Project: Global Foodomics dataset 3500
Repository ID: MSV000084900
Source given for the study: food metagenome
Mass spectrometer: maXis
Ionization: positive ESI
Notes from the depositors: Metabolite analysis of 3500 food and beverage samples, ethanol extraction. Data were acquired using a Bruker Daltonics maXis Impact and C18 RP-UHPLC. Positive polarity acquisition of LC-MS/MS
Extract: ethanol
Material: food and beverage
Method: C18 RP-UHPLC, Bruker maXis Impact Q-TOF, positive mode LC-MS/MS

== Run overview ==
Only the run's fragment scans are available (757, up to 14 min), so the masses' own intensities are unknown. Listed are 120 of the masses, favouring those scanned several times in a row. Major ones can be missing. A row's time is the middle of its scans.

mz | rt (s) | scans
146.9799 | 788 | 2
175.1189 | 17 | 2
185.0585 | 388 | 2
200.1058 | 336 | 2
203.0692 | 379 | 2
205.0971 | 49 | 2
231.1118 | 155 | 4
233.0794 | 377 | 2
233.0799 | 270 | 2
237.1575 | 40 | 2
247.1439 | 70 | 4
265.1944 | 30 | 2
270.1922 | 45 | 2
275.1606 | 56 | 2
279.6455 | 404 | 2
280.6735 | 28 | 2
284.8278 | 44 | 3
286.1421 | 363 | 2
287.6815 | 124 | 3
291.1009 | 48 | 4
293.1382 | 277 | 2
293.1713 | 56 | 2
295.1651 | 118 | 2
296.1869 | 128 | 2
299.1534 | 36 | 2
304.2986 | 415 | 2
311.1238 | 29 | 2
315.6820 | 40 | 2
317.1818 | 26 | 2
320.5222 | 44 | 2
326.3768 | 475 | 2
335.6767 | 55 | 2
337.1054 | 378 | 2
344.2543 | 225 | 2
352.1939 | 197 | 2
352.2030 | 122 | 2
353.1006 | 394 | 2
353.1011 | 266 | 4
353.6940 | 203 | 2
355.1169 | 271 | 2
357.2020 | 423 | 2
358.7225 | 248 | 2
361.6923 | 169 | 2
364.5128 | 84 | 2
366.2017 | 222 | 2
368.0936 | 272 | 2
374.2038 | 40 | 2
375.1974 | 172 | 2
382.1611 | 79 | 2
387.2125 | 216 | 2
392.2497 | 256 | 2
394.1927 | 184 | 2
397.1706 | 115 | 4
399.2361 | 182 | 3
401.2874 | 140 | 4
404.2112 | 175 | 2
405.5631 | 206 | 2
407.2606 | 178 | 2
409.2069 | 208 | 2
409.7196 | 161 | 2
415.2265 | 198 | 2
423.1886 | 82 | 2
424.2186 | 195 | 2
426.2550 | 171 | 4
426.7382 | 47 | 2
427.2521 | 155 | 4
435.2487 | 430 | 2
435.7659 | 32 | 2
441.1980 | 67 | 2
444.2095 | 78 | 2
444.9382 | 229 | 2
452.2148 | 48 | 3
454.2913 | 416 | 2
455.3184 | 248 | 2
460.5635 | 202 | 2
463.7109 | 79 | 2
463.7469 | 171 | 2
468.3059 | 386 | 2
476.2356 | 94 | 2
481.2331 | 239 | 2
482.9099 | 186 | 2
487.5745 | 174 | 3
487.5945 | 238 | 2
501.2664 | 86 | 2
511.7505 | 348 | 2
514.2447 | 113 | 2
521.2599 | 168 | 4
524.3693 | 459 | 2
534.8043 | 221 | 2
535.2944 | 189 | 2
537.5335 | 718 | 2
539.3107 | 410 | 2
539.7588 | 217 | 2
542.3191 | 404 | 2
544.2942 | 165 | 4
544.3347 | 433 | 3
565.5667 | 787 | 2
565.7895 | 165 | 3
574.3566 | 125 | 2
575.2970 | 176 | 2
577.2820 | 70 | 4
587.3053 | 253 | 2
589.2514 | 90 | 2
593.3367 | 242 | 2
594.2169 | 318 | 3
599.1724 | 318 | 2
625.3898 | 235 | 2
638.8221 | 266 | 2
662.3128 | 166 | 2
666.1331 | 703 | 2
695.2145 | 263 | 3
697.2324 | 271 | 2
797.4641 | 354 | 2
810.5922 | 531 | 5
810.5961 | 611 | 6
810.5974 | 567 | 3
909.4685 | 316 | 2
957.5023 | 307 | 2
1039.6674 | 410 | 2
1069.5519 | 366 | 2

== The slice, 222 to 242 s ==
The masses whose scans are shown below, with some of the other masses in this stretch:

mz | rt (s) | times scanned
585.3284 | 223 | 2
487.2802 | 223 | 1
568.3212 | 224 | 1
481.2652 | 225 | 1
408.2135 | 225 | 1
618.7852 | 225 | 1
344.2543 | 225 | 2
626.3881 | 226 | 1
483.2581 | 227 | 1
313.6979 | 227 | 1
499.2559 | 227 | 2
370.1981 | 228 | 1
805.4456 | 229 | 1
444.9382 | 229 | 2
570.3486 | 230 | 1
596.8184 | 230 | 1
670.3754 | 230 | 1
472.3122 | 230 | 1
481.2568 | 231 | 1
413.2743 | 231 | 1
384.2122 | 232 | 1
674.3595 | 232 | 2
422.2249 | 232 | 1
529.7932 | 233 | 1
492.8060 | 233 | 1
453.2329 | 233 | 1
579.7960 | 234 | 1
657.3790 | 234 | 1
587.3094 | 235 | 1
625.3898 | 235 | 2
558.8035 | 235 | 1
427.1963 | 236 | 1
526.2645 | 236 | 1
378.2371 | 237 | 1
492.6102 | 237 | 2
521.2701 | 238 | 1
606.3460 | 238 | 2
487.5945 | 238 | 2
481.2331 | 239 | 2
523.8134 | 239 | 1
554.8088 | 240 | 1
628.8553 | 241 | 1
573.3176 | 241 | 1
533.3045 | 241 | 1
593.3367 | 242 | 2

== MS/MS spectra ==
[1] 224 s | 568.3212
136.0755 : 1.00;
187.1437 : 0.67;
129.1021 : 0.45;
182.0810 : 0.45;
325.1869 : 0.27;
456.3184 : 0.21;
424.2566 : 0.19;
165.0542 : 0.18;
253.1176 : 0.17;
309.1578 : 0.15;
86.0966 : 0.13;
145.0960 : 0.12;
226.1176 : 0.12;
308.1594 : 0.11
Fragments with one fitting formula: 86.0966 C5H12N+. Formula: undetermined. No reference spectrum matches.

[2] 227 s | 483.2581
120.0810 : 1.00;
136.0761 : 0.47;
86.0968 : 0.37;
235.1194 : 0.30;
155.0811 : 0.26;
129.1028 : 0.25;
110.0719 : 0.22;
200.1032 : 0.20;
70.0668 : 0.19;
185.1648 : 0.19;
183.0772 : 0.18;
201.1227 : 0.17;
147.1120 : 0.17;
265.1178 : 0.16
Fragments with one fitting formula: 86.0968 C5H12N+, 70.0668 C4H8N+. Possible markers: 86.0968 (leucine or isoleucine immonium), 70.0668 (proline immonium). Formula: undetermined. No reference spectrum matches.

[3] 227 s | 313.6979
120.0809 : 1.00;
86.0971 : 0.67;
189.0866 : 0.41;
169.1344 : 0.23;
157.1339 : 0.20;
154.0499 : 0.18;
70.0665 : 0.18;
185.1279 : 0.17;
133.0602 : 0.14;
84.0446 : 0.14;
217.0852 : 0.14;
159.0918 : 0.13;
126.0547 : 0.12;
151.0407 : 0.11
Fragments with one fitting formula: 86.0971 C5H12N+, 70.0665 C4H8N+. Possible markers: 86.0971 (leucine or isoleucine immonium), 70.0665 (proline immonium). Formula: undetermined. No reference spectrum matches.

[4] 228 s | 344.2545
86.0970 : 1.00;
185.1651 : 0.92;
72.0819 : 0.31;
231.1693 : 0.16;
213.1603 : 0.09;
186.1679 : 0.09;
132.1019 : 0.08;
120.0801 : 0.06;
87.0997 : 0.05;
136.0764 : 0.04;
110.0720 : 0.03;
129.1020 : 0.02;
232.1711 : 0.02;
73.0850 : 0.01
C17H34N3O4+; most likely C17H33N3O4 as [M+H]+. No structure assigned. Confidence 0.98. Class: Polypeptides.
Peak formulas, by exact mass:
72.0819 C4H10N+
86.0970 C5H12N+
132.1019 C6H14NO2+
185.1651 C10H21N2O+
213.1603 C11H21N2O2+
231.1693 C11H23N2O3+
Ranked candidates for C17H33N3O4 [M+H]+:
Val-Ile-Ile, CCC(C)C(NC(=O)C(NC(=O)C(N)C(C)C)C(C)CC)C(=O)O 0.06
Val-Ile-Leu, CCC(C)C(NC(=O)C(N)C(C)C)C(=O)NC(CC(C)C)C(=O)O 0.04
Val-Leu-Ile, CCC(C)C(NC(=O)C(CC(C)C)NC(=O)C(N)C(C)C)C(=O)O 0.03
not listed 0.87

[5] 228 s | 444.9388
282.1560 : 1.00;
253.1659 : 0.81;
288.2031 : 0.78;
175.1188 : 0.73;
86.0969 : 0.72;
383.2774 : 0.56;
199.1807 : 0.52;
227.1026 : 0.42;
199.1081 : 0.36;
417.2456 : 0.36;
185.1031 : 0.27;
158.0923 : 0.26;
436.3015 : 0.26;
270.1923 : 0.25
Fragments with one fitting formula: 86.0969 C5H12N+. Possible markers: 86.0969 (leucine or isoleucine immonium). Formula: undetermined. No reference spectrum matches.

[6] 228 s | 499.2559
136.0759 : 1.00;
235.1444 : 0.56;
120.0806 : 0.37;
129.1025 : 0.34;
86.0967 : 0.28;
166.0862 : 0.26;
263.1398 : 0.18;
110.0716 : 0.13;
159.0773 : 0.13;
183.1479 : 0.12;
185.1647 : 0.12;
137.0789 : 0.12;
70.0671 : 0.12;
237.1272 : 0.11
Fragments with one fitting formula: 86.0967 C5H12N+. Possible markers: 86.0967 (leucine or isoleucine immonium). Formula: undetermined. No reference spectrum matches.

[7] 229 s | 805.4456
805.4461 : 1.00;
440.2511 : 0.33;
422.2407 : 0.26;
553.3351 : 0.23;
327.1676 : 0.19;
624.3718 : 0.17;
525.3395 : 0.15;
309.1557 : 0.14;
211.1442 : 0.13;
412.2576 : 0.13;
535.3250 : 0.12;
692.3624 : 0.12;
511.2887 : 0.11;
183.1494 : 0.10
Formula: undetermined. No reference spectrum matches.

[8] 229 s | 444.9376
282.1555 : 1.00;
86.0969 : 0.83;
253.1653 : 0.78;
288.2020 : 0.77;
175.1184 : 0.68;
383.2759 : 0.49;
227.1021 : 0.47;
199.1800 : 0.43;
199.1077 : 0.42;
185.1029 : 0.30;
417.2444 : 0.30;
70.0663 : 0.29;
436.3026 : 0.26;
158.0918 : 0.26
Fragments with one fitting formula: 86.0969 C5H12N+, 70.0663 C4H8N+. Possible markers: 86.0969 (leucine or isoleucine immonium), 70.0663 (proline immonium). Formula: undetermined. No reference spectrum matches.

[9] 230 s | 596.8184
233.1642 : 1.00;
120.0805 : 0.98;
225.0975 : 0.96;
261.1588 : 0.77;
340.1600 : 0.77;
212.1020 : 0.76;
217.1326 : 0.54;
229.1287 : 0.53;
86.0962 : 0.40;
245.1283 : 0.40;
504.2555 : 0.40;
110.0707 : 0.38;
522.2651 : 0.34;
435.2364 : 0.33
Fragments with one fitting formula: 86.0962 C5H12N+. Possible markers: 86.0962 (leucine or isoleucine immonium). Formula: undetermined. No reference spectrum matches.

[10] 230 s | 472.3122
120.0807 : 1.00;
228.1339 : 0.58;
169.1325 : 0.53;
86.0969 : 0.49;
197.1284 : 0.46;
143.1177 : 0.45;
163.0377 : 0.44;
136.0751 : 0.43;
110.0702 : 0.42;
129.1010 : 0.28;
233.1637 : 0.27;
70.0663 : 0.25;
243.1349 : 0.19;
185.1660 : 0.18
Best ion formula, uncertain: C22H42N5O6+. This spectrum alone may not be enough to confirm it. Confidence 0.62.
Peak formulas, by exact mass:
70.0663 C4H8N+
86.0969 C5H12N+
110.0702 C5H8N3+
136.0751 C8H10NO+
143.1177 C7H15N2O+
163.0377 C9H7O3+
169.1325 C9H17N2O+
185.1660 C10H21N2O+
197.1284 C10H17N2O2+
228.1339 C10H18N3O3+
233.1637 C14H21N2O+

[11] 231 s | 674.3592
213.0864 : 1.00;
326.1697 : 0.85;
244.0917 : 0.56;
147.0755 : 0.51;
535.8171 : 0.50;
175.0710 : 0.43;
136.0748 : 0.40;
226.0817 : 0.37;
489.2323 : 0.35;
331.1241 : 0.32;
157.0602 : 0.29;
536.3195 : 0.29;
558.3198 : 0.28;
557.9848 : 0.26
Formula: undetermined. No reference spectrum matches.

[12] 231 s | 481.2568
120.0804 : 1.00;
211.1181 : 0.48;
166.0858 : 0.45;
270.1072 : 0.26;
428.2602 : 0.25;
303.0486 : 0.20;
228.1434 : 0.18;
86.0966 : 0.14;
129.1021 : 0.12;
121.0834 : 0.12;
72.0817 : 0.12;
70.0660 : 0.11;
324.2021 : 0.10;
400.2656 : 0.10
Fragments with one fitting formula: 86.0966 C5H12N+, 72.0817 C4H10N+, 70.0660 C4H8N+. Formula: undetermined. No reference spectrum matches.

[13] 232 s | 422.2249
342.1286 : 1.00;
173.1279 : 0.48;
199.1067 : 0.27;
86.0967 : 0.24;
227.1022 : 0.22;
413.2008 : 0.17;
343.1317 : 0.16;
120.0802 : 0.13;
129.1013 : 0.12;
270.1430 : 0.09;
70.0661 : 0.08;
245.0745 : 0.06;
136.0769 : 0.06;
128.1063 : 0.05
C19H33N3NaO6+; most likely C19H33N3O6 as [M+Na]+. No structure assigned. This ion alone may not settle the call. Confidence 0.72.
Peak formulas, by exact mass:
70.0661 C4H8N+
86.0967 C5H12N+
128.1063 C7H14NO+
136.0769 C8H10NO+

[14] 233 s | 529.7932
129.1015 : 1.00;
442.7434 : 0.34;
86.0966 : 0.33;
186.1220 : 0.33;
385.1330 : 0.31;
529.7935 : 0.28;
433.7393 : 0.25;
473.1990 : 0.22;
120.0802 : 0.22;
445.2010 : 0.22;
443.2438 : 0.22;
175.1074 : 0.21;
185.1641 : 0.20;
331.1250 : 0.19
Fragments with one fitting formula: 86.0966 C5H12N+. Possible markers: 86.0966 (leucine or isoleucine immonium). Formula: undetermined. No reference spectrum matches.

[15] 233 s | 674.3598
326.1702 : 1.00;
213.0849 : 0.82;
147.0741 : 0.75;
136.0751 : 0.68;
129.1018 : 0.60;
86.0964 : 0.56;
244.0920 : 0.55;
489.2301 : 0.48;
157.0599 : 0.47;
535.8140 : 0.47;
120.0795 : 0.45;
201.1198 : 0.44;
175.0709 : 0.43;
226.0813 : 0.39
Fragments with one fitting formula: 86.0964 C5H12N+. Possible markers: 86.0964 (leucine or isoleucine immonium). Formula: undetermined. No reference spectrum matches.

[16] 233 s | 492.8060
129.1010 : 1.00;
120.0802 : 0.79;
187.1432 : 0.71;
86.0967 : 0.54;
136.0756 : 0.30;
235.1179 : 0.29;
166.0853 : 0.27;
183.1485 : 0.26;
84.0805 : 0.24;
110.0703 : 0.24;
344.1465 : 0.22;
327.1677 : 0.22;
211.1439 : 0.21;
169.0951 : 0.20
Fragments with one fitting formula: 86.0967 C5H12N+, 84.0805 C5H10N+. Possible markers: 86.0967 (leucine or isoleucine immonium), 84.0805 (lysine or pipecolate immonium). Formula: undetermined. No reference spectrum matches.

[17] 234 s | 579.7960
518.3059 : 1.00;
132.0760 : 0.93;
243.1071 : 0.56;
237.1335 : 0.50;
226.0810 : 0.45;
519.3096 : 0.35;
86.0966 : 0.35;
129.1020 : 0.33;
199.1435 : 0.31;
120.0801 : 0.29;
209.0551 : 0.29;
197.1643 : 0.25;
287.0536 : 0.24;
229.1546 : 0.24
Fragments with one fitting formula: 86.0966 C5H12N+. Formula: undetermined. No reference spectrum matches.

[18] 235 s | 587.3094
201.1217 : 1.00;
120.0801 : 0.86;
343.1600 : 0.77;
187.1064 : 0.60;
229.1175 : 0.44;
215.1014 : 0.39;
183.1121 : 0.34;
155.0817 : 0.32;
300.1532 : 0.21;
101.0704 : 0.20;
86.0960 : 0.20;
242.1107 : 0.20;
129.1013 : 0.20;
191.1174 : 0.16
Fragments with one fitting formula: 101.0704 C4H9N2O+, 86.0960 C5H12N+. Possible markers: 86.0960 (leucine or isoleucine immonium). Formula: undetermined. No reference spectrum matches.

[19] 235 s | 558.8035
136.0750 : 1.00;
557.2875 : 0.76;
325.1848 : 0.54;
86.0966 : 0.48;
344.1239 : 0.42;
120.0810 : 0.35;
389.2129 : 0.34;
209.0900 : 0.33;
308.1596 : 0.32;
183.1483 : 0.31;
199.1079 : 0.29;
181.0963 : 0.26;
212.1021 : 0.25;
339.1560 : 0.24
Fragments with one fitting formula: 86.0966 C5H12N+. Possible markers: 86.0966 (leucine or isoleucine immonium). Formula: undetermined. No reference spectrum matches.

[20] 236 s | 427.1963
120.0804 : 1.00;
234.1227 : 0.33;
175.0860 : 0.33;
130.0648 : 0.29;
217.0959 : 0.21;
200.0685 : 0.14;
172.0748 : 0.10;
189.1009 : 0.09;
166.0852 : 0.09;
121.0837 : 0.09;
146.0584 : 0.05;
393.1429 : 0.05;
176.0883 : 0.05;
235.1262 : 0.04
Likely Asn-Phe-Phe, NC(=O)CC(N)C(=O)NC(Cc1ccccc1)C(=O)NC(Cc1ccccc1)C(=O)O or a close isomer (C22H26N4O5, [M+H]+). Confidence 0.76. Class: Polypeptides.
Peak formulas, by exact mass:
130.0648 C9H8N+
166.0852 C9H12NO2+
172.0748 C11H10NO+
175.0860 C10H11N2O+
189.1009 C11H13N2O+
217.0959 C12H13N2O2+
234.1227 C12H16N3O2+

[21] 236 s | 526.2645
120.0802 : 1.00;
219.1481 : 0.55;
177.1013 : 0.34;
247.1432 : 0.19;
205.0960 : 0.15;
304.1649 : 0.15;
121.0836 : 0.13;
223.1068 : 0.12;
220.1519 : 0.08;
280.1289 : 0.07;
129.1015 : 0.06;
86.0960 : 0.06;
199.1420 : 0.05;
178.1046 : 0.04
Best ion formula, uncertain: C27H36N5O6+. Confidence 0.54.
Peak formulas, by exact mass:
86.0960 C5H12N+
177.1013 C10H13N2O+
205.0960 C11H13N2O2+
219.1481 C13H19N2O+
223.1068 C11H15N2O3+
247.1432 C14H19N2O2+
280.1289 C13H18N3O4+
304.1649 C16H22N3O3+

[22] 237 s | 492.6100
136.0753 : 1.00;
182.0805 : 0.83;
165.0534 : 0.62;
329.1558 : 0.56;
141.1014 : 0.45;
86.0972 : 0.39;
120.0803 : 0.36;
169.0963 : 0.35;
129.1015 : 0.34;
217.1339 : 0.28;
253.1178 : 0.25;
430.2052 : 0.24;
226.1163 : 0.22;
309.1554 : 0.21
Fragments with one fitting formula: 86.0972 C5H12N+. Possible markers: 86.0972 (leucine or isoleucine immonium). Formula: undetermined. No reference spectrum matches.

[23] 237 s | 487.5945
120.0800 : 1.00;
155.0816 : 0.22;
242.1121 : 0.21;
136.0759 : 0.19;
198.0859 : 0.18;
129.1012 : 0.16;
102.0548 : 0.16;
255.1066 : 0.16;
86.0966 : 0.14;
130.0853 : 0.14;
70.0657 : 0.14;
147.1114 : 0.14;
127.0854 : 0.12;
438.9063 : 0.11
Fragments with one fitting formula: 102.0548 C4H8NO2+, 86.0966 C5H12N+, 70.0657 C4H8N+. Formula: undetermined. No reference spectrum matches.

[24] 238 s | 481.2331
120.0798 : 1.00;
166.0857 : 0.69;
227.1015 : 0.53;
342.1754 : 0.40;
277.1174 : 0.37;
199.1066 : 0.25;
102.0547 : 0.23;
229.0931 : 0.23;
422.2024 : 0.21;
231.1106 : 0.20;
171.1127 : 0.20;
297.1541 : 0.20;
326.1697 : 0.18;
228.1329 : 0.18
Best ion formula, uncertain: C27H33N2O6+. This ion alone may not settle the call. Confidence 0.65.
Peak formulas, by exact mass:
102.0547 C4H8NO2+
166.0857 C9H12NO2+
171.1127 C8H15N2O2+
199.1066 C9H15N2O3+
227.1015 C10H15N2O4+
231.1106 C13H15N2O2+
277.1174 C14H17N2O4+

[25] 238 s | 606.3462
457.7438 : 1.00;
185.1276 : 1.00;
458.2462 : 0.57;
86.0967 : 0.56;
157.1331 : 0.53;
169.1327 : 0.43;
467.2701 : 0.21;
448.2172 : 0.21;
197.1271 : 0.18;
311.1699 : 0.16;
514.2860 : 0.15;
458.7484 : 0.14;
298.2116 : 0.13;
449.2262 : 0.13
C28H49N5NaO8+; most likely C28H49N5O8 as [M+Na]+. No structure assigned. This ion alone may not settle the call. Confidence 0.76.
Peak formulas, by exact mass:
86.0967 C5H12N+
157.1331 C8H17N2O+
448.2172 C19H31N5NaO6+

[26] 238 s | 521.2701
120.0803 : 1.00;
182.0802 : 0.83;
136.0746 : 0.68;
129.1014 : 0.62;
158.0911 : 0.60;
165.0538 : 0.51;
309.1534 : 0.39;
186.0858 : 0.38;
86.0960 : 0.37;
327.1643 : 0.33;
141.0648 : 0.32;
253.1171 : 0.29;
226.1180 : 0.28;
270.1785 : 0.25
Fragments with one fitting formula: 86.0960 C5H12N+. Possible markers: 86.0960 (leucine or isoleucine immonium). Formula: undetermined. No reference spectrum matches.

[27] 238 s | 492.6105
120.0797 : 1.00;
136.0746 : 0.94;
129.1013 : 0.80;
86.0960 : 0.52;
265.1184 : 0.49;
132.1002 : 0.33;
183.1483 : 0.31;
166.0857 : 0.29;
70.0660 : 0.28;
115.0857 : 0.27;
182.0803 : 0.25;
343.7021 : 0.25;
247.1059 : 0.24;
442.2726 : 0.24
Fragments with one fitting formula: 115.0857 C5H11N2O+, 86.0960 C5H12N+, 70.0660 C4H8N+. Possible markers: 86.0960 (leucine or isoleucine immonium), 70.0660 (proline immonium). Formula: undetermined. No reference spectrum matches.

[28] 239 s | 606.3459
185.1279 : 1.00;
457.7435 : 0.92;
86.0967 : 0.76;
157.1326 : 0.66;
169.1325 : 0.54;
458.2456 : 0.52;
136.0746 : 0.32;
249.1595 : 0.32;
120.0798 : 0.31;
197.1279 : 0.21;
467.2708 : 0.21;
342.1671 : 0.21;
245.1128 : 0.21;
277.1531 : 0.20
Best ion formula, uncertain: C28H49N5NaO8+. This ion alone may not settle the call. Confidence 0.52.
Peak formulas, by exact mass:
86.0967 C5H12N+
157.1326 C8H17N2O+

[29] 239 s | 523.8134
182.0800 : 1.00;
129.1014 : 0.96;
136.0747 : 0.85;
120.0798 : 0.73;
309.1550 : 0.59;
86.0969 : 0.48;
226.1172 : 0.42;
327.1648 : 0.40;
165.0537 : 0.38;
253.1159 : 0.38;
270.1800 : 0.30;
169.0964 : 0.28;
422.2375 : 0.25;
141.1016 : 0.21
Fragments with one fitting formula: 86.0969 C5H12N+. Possible markers: 86.0969 (leucine or isoleucine immonium). Formula: undetermined. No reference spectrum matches.

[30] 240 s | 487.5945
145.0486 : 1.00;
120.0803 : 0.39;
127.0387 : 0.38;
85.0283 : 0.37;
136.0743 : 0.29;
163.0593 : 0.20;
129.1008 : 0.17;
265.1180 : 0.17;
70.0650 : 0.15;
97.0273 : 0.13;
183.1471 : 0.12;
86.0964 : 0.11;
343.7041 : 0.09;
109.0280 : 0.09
Fragments with one fitting formula: 86.0964 C5H12N+, 70.0650 C4H8N+. Formula: undetermined. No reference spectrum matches.

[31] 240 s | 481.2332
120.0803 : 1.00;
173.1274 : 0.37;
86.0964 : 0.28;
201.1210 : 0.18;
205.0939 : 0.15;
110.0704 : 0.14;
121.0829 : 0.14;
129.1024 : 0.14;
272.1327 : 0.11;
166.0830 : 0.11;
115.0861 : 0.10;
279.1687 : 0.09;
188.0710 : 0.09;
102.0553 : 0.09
Fragments with one fitting formula: 115.0861 C5H11N2O+, 102.0553 C4H8NO2+, 86.0964 C5H12N+. Possible markers: 86.0964 (leucine or isoleucine immonium). Formula: undetermined. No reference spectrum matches.

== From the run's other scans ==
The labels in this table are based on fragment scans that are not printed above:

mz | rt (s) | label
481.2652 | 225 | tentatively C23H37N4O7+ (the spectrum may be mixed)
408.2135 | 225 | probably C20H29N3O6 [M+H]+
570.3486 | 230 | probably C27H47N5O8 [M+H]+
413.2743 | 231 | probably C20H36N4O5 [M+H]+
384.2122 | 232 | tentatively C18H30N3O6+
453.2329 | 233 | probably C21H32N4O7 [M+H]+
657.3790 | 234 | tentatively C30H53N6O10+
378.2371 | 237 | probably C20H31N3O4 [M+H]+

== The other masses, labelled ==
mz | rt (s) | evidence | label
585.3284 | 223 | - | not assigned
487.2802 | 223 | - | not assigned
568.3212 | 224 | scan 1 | not assigned
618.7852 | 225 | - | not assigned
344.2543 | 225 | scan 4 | probably C17H33N3O4 [M+H]+
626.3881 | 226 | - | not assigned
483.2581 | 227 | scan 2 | not assigned
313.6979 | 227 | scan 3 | not assigned
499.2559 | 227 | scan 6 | not assigned
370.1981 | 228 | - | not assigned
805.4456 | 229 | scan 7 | not assigned
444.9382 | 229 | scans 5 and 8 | not assigned
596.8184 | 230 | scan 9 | not assigned
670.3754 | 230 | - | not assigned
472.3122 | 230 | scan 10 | tentatively C22H42N5O6+
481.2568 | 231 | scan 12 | not assigned
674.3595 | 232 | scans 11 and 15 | not assigned
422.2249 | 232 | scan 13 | probably C19H33N3O6 [M+Na]+
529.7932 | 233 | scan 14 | not assigned
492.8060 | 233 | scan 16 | not assigned
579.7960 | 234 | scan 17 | not assigned
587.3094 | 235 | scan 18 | not assigned
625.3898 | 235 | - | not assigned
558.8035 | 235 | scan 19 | not assigned
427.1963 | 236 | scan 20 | likely Asn-Phe-Phe or an isomer, C22H26N4O5 [M+H]+
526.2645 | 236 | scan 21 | tentatively C27H36N5O6+
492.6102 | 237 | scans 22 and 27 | not assigned
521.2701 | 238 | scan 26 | not assigned
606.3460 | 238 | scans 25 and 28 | probably C28H49N5O8 [M+Na]+
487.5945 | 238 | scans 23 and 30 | not assigned
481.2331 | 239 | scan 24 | tentatively C27H33N2O6+
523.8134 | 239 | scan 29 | not assigned
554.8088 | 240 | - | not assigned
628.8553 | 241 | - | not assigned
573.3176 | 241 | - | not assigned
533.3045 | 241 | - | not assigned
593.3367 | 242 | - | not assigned